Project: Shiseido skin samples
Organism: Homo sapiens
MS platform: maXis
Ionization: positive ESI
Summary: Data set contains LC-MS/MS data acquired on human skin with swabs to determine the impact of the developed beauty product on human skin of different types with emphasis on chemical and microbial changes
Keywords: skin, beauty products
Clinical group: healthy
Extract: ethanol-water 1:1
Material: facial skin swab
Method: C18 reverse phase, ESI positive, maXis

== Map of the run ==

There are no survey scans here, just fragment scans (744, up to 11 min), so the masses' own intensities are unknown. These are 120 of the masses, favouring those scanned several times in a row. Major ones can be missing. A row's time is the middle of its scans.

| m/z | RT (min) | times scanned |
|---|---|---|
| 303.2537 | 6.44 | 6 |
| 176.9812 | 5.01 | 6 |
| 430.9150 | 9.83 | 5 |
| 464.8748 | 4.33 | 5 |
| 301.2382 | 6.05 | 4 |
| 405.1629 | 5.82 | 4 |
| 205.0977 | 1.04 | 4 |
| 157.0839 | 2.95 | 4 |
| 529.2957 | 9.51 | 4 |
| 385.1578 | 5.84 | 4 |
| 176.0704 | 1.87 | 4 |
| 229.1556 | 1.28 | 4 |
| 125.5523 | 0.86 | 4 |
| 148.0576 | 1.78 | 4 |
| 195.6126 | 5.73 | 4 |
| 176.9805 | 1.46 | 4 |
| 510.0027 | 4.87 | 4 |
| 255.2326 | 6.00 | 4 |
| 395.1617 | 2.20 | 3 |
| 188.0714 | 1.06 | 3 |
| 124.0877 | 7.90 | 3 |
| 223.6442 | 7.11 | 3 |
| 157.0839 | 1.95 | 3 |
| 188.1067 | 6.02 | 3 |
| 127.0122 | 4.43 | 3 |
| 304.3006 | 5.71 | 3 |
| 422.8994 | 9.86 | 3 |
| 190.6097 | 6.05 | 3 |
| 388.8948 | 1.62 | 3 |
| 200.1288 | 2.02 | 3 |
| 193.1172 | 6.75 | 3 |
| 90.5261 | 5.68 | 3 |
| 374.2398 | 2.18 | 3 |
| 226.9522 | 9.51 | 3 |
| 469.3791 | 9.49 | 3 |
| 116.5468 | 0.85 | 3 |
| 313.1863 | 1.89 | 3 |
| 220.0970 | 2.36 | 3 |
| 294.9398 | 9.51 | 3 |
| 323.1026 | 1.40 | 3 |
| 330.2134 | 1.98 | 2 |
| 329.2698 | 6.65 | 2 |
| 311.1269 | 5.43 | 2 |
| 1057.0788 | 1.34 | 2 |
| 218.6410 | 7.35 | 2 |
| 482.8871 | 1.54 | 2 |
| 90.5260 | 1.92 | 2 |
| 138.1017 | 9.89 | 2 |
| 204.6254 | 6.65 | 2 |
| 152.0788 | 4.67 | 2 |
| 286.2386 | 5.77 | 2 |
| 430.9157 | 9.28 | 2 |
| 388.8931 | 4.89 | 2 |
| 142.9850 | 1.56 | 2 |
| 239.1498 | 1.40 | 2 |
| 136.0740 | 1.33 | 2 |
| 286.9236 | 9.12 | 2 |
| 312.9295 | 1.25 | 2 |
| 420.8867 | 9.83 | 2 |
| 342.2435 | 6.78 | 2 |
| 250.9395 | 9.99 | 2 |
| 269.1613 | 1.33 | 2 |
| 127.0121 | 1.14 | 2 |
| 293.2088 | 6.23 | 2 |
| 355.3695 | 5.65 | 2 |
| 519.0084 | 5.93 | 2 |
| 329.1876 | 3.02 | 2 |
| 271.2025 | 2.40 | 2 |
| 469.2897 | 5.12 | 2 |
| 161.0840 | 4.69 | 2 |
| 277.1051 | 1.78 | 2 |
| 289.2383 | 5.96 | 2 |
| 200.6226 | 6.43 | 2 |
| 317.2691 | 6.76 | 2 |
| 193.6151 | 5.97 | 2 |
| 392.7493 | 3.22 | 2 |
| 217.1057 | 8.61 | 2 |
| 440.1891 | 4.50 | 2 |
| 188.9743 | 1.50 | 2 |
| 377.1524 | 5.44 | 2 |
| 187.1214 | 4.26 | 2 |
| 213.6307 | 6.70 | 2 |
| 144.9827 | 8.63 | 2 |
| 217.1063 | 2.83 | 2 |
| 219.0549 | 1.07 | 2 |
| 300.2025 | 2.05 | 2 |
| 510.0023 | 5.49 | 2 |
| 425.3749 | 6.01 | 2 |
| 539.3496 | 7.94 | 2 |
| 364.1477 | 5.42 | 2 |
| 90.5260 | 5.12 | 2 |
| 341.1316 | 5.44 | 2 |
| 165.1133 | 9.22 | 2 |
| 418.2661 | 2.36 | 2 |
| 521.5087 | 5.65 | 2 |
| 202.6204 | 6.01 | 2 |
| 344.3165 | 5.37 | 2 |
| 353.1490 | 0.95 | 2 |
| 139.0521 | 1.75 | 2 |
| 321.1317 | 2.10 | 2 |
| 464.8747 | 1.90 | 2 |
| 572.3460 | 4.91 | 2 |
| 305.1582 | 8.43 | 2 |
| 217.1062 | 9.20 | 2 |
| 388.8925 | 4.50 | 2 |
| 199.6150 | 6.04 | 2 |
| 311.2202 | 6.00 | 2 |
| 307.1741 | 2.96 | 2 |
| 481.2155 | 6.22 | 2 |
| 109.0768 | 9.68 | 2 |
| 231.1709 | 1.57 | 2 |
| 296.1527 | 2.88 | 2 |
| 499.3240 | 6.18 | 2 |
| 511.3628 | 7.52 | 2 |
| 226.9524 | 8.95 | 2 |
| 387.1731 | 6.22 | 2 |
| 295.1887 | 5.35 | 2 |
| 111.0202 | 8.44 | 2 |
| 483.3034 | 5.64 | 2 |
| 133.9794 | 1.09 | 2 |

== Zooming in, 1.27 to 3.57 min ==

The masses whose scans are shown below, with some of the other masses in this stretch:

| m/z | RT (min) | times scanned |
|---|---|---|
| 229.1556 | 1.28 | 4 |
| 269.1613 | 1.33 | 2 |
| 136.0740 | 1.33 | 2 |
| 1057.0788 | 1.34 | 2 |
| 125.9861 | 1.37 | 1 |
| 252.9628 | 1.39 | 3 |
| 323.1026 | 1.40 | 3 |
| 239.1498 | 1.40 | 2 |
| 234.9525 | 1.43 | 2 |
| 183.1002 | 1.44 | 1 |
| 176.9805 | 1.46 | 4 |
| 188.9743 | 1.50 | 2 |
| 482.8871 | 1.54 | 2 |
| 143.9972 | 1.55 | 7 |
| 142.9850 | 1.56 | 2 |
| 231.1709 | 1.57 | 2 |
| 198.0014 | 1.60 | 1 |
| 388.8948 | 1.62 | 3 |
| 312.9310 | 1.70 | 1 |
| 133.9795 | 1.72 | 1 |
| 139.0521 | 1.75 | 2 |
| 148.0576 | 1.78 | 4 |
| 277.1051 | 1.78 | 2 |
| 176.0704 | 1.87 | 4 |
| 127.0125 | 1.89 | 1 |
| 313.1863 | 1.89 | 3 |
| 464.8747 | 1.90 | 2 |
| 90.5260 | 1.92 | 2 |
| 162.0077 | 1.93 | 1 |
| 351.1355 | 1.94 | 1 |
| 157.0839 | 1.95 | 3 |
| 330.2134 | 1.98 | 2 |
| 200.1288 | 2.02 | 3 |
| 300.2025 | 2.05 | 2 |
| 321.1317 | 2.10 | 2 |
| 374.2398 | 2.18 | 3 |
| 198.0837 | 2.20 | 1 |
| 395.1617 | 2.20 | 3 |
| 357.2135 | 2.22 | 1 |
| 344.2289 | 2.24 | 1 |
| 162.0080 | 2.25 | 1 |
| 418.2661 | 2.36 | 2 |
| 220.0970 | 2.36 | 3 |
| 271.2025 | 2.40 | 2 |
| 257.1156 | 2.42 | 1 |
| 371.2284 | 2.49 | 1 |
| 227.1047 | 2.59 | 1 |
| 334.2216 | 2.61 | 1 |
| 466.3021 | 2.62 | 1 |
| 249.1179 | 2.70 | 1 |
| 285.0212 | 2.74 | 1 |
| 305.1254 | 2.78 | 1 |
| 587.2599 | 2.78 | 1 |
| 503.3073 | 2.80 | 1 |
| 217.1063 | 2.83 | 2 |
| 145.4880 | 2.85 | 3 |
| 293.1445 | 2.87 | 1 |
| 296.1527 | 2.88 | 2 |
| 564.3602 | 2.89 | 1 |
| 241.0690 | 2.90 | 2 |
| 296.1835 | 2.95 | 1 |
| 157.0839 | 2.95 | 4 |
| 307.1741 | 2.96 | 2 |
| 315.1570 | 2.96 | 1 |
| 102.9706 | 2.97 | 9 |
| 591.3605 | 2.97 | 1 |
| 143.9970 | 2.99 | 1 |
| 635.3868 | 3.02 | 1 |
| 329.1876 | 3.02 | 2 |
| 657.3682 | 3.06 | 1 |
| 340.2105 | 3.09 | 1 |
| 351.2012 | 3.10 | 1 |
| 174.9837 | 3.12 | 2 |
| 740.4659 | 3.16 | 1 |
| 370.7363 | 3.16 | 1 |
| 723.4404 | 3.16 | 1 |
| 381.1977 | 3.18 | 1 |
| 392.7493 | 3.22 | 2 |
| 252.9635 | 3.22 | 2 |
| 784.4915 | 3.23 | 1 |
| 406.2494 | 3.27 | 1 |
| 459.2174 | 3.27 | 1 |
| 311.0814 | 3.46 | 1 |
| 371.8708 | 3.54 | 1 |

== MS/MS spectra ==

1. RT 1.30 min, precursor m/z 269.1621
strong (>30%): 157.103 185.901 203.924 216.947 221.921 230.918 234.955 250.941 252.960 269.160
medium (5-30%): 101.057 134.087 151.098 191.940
Tentative composition C11H25O7+. This scan alone may not settle the call. Much of the strong signal is not assigned to this ion.

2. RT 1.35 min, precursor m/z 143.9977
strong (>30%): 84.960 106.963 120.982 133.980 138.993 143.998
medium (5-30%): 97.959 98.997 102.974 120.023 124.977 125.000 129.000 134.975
Reads as inorganic or metal-containing ion. This scan alone may not settle the call. (p = 0.78)

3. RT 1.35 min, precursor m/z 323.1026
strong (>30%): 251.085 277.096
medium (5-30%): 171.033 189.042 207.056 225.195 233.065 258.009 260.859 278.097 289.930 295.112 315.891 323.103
C18H15N2O4+; most likely C18H14N2O4 as [M+H]+. No structure assigned. This scan alone may not settle the call. (p = 0.70).
Chance of each structure for C18H14N2O4 [M+H]+: CC(C(=O)O)N1C(=O)c2ccccc2N2C(=O)c3ccccc3C21 (in silico) 12% | other 88%
Peak assignments: 207.056 C13H7N2O+ (C5H8O3 lost) | 251.085 C15H11N2O2+ (C3H4O2 lost) | 277.096 C17H13N2O2+ (CH2O2 lost) | 323.103 C18H15N2O4+ (precursor)

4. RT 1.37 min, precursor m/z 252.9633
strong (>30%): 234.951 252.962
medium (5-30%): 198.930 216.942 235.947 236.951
Reads as inorganic or metal-containing ion. (p = 0.80)

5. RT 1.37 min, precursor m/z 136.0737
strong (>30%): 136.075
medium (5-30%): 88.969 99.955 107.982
Tentative composition C6H11NNaO+. Another ion of the same compound would help confirm this.

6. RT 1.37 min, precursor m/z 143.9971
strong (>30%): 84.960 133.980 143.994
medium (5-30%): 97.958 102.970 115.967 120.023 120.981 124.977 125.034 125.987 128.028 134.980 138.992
Reads as inorganic or metal-containing ion. (p = 0.80)

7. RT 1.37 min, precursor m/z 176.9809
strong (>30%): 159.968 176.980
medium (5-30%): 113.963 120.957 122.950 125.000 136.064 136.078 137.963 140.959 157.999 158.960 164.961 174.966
Reads as inorganic or metal-containing ion. This scan alone may not settle the call. (p = 0.75)

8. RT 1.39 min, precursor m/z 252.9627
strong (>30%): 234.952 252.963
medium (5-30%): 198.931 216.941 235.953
Reads as inorganic or metal-containing ion. (p = 0.80)

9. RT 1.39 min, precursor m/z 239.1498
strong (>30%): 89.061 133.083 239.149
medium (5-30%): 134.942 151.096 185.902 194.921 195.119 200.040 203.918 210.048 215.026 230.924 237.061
Ion formula C10H23O6+; adduct and structure open. This scan alone may not settle the call.

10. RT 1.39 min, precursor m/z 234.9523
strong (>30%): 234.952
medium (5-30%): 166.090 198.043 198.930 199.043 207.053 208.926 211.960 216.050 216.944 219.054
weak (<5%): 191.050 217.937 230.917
Reads as inorganic or metal-containing ion. This scan alone may not settle the call. (p = 0.78)

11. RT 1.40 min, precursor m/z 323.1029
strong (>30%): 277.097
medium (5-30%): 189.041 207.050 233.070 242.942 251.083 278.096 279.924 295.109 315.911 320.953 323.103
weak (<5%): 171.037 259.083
C18H15N2O4+; most likely C18H14N2O4 as [M+H]+. No structure assigned. This scan alone may not settle the call. (p = 0.71).
Chance of each structure for C18H14N2O4 [M+H]+: CC(C(=O)O)N1C(=O)c2ccccc2N2C(=O)c3ccccc3C21 (in silico) 12% | other 88%
Peak assignments: 233.070 C15H9N2O+ (C3H6O3 lost) | 251.083 C15H11N2O2+ (C3H4O2 lost) | 277.097 C17H13N2O2+ (CH2O2 lost) | 295.109 C17H15N2O3+ (CO lost) | 323.103 C18H15N2O4+ (precursor)

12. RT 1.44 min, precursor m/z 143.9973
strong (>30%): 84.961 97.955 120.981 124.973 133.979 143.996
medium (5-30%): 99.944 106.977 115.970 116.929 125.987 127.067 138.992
Reads as inorganic or metal-containing ion. (p = 0.80)

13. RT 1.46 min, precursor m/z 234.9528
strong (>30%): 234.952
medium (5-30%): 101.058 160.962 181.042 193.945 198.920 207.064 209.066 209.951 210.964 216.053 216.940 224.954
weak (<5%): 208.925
Reads as inorganic or metal-containing ion. This scan alone may not settle the call. (p = 0.75)

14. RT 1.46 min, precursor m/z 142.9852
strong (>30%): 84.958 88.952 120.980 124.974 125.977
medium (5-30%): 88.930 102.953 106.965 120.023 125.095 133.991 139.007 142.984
Reads as inorganic or metal-containing ion. This scan alone may not settle the call. (p = 0.63)

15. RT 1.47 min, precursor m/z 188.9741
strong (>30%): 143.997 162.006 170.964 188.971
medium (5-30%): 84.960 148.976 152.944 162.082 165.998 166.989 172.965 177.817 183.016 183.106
Reads as inorganic or metal-containing ion. This scan alone may not settle the call. (p = 0.76)

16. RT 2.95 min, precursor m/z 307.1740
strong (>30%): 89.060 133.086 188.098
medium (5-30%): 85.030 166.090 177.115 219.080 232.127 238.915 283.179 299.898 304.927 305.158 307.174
Low-mass fragments fit 89.060 C4H9O2+, 85.030 C4H5O2+. Possible markers: 89.060 (polyethylene glycol unit). No formula scored well. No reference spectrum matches.

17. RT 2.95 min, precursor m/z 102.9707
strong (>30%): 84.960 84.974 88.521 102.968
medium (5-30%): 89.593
Reads as inorganic or metal-containing ion. This scan alone may not settle the call. (p = 0.78)

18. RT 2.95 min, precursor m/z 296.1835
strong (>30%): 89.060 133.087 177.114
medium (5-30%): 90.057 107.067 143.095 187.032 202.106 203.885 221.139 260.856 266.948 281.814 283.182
Tentative composition C16H26NO4+. This scan alone may not settle the call. (p = 0.77).
Peak assignments: 202.106 C9H16NO4+ (C7H10 lost)

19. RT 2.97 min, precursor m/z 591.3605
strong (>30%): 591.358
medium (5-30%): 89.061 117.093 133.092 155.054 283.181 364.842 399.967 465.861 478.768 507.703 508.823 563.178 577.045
Tentative composition C26H55O14+. This scan alone may not settle the call. Much of the strong signal is not assigned to this ion.

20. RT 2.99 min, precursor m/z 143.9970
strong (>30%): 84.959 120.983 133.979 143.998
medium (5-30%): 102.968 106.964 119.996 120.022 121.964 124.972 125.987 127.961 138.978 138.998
Reads as inorganic or metal-containing ion. This scan alone may not settle the call. (p = 0.78)

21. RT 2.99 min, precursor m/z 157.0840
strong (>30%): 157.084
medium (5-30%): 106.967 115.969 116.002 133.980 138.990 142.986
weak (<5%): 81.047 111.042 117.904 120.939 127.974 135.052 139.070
Reads as inorganic or metal-containing ion. This scan alone may not settle the call. (p = 0.78)

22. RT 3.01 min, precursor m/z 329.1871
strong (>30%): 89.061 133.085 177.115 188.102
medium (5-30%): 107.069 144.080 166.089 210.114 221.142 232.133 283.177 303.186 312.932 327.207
Tentative composition C19H25N2O3+. This scan alone may not settle the call. (p = 0.69).
Peak assignments: 107.069 C4H11O3+ | 144.080 C10H10N+ (C9H15NO3 lost) | 210.114 C11H16NO3+ (C8H9N lost) | 232.133 C14H18NO2+ (C5H7NO lost)

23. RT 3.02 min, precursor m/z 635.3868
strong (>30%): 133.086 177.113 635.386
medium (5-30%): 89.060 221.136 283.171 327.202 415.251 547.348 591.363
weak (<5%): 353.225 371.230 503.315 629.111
[M+H]+ of C28H58O15, probably HO-PEG14-OH, OCCOCCOCCOCCOCCOCCOCCOCCOCCOCCOCCOCCOCCOCCO. (p = 0.82). Likely class: Organooxygen compounds.
Chance of each structure for C28H58O15 [M+H]+: HO-PEG14-OH, OCCOCCOCCOCCOCCOCCOCCOCCOCCOCCOCCOCCOCCOCCO 82% | other 18%
Peak assignments: 89.060 C4H9O2+ from *CCOCCO | 133.086 C6H13O3+ from *CCOCCOCCO | 177.113 C8H17O4+ from *CCOCCOCCOCCO | 283.171 C19H23O2+ | 327.202 C14H31O8+ from *OCCOCCOCCOCCOCCOCCOCCO | 371.230 C16H35O9+ from *OCCOCCOCCOCCOCCOCCOCCOCCO | 415.251 C18H39O10+ from *OCCOCCOCCOCCOCCOCCOCCOCCOCCO | 591.363 C26H55O14+ (C2H4O lost) | 635.386 C28H59O15+ (precursor)

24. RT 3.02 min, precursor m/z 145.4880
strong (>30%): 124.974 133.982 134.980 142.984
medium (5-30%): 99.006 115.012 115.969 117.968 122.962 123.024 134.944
Reads as inorganic or metal-containing ion. (p = 0.80)

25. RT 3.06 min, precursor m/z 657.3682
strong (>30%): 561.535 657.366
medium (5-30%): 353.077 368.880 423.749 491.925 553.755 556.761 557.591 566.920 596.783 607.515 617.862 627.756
Appears at about the same time as scan 23, and together they fit one molecule, C28H58O15, as [M+H]+ there and [M+Na]+ here. The ion is then C28H58NaO15+.

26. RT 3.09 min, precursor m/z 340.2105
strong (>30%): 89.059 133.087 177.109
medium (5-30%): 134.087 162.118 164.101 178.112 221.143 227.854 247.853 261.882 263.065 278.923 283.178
Low-mass fragments fit 89.059 C4H9O2+. Possible markers: 89.059 (polyethylene glycol unit). No formula scored well. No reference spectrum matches.

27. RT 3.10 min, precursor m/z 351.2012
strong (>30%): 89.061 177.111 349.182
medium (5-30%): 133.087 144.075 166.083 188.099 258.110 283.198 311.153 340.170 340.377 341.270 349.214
Low-mass fragments fit 144.075 C5H10N3O2+, 89.061 C4H9O2+. Possible markers: 89.061 (polyethylene glycol unit). No formula scored well. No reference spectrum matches.

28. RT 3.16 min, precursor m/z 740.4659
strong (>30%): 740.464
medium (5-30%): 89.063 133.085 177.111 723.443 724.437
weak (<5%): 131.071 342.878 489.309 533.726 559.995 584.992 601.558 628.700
Tentative composition C32H70NO17+.

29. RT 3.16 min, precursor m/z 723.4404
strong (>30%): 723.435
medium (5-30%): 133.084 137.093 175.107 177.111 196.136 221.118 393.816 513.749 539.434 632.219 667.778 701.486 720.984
Tentative composition C32H67O17+. This scan alone may not settle the call. Much of the strong signal is not assigned to this ion.

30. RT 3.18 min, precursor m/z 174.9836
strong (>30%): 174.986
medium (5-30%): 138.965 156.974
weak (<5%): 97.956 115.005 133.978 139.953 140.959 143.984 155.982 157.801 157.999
Reads as inorganic or metal-containing ion. This scan alone may not settle the call. (p = 0.77)

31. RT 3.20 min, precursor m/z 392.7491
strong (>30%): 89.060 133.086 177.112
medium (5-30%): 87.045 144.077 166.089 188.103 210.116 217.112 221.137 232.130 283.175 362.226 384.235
Low-mass fragments fit 89.060 C4H9O2+, 87.045 C4H7O2+. Possible markers: 89.060 (polyethylene glycol unit). No formula scored well. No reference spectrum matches.

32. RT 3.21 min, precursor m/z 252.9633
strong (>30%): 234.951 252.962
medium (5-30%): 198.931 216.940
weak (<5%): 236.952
Reads as inorganic or metal-containing ion. (p = 0.80)

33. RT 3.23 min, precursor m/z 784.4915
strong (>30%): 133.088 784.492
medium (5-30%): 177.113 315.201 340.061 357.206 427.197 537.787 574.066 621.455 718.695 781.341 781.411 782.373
Tentative composition C34H74NO18+. This scan alone may not settle the call.

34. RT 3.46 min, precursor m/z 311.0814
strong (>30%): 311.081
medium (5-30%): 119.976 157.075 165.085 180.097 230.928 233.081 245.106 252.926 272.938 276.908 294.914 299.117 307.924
Ion formula C12H15N4O4S+; adduct and structure open. This scan alone may not settle the call.

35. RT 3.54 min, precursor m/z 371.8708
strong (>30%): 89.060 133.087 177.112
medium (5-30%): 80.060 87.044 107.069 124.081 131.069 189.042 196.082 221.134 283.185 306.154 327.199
Low-mass fragments fit 107.069 C4H11O3+, 89.060 C4H9O2+, 87.044 C4H7O2+. Possible markers: 89.060 (polyethylene glycol unit). No formula scored well. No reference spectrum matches.

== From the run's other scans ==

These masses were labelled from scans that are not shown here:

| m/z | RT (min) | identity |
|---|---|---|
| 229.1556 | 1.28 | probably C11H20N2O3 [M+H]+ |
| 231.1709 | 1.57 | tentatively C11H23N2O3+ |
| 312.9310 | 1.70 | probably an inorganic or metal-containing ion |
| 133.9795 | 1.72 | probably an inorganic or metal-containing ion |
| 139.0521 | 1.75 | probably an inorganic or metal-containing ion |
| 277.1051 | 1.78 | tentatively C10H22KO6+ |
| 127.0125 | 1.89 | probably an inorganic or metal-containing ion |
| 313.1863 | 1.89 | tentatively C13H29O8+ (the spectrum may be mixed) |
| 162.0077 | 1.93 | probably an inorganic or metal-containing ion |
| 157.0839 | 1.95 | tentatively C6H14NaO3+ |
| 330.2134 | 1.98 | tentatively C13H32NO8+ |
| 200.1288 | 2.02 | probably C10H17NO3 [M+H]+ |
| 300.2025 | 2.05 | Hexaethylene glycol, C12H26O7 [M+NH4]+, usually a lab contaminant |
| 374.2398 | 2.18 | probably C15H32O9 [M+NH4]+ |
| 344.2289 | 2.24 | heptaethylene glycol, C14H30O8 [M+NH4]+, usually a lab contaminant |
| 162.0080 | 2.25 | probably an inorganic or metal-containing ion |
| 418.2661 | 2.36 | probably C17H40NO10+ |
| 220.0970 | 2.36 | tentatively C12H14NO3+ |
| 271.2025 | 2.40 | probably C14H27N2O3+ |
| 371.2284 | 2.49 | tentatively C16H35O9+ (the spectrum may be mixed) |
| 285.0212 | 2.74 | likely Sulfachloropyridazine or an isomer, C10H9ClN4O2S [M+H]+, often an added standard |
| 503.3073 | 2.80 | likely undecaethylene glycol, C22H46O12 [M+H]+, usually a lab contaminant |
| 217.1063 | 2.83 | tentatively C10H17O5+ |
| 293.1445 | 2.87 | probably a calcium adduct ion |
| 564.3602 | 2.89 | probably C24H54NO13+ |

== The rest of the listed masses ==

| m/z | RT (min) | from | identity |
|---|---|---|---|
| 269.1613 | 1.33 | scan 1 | tentatively C11H25O7+ (the spectrum may be mixed) |
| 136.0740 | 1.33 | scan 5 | tentatively C6H11NNaO+ |
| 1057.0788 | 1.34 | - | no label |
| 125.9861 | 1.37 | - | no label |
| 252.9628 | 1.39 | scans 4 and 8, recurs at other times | probably an inorganic or metal-containing ion (perhaps background, or a peak's tail) |
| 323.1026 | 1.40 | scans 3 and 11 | probably C18H14N2O4 [M+H]+ |
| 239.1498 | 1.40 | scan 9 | probably C10H23O6+ |
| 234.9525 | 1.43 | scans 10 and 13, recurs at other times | probably an inorganic or metal-containing ion (perhaps background, or a peak's tail) |
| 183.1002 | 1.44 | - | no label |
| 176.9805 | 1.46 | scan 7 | probably an inorganic or metal-containing ion |
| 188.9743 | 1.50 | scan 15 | probably an inorganic or metal-containing ion |
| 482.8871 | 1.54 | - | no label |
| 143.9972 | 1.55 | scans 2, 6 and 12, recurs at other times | probably an inorganic or metal-containing ion (perhaps background, or a peak's tail) |
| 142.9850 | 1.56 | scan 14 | probably an inorganic or metal-containing ion |
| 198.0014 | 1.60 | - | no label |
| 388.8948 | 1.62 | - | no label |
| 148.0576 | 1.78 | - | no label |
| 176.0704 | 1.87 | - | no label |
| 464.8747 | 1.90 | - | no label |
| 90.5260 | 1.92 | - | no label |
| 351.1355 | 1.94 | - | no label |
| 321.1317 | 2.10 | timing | probably [M+K]+ of the molecule that gives 300.2025 (Hexaethylene glycol), usually a lab contaminant |
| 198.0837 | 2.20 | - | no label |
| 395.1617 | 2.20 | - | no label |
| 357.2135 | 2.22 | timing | probably [M+H]+ of the molecule that gives 374.2398 (C15H32O9) |
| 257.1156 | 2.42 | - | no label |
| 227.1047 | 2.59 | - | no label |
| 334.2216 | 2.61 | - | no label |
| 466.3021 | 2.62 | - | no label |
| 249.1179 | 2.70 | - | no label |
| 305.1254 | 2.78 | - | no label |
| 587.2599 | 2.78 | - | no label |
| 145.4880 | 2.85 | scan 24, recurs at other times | probably an inorganic or metal-containing ion (perhaps background, or a peak's tail) |
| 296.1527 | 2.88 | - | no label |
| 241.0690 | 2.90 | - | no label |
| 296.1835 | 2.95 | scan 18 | tentatively C16H26NO4+ |
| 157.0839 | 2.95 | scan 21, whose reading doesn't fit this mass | no label |
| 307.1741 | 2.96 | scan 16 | no label |
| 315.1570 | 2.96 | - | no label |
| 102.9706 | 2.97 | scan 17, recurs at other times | probably an inorganic or metal-containing ion (perhaps background, or a peak's tail) |
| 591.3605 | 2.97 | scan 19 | tentatively C26H55O14+ (the spectrum may be mixed) |
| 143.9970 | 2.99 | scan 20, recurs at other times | probably an inorganic or metal-containing ion (perhaps background, or a peak's tail) |
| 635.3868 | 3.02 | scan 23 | likely HO-PEG14-OH, C28H58O15 [M+H]+, usually a lab contaminant |
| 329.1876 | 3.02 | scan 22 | tentatively C19H25N2O3+ |
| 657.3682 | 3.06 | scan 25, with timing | probably [M+Na]+ of the molecule that gives 635.3868 (likely HO-PEG14-OH), usually a lab contaminant |
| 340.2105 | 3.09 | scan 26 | no label |
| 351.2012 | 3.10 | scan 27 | no label |
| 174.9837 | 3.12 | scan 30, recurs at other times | probably an inorganic or metal-containing ion (perhaps background, or a peak's tail) |
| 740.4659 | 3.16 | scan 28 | tentatively C32H70NO17+ |
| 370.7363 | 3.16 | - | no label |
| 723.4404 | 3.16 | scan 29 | tentatively C32H67O17+ (the spectrum may be mixed) |
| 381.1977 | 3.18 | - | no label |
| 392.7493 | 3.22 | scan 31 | no label |
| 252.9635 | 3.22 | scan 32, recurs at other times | probably an inorganic or metal-containing ion (perhaps background, or a peak's tail) |
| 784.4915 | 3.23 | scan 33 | tentatively C34H74NO18+ |
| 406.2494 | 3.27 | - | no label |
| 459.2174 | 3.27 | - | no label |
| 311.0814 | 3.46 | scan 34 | probably C12H15N4O4S+ |
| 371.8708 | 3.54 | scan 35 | no label |

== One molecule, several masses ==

- At 2.05 min, 2 masses probably come from one molecule, Hexaethylene glycol (C12H26O7), usually a lab contaminant: 300.2025 [M+NH4]+ and 321.1317 [M+K]+.
- At 2.18 min, 2 masses probably come from one molecule, C15H32O9: 374.2398 [M+NH4]+ and 357.2135 [M+H]+.
- At 3.02 min, 2 masses probably come from one molecule, likely HO-PEG14-OH (C28H58O15), usually a lab contaminant: 635.3868 [M+H]+ and 657.3682 [M+Na]+.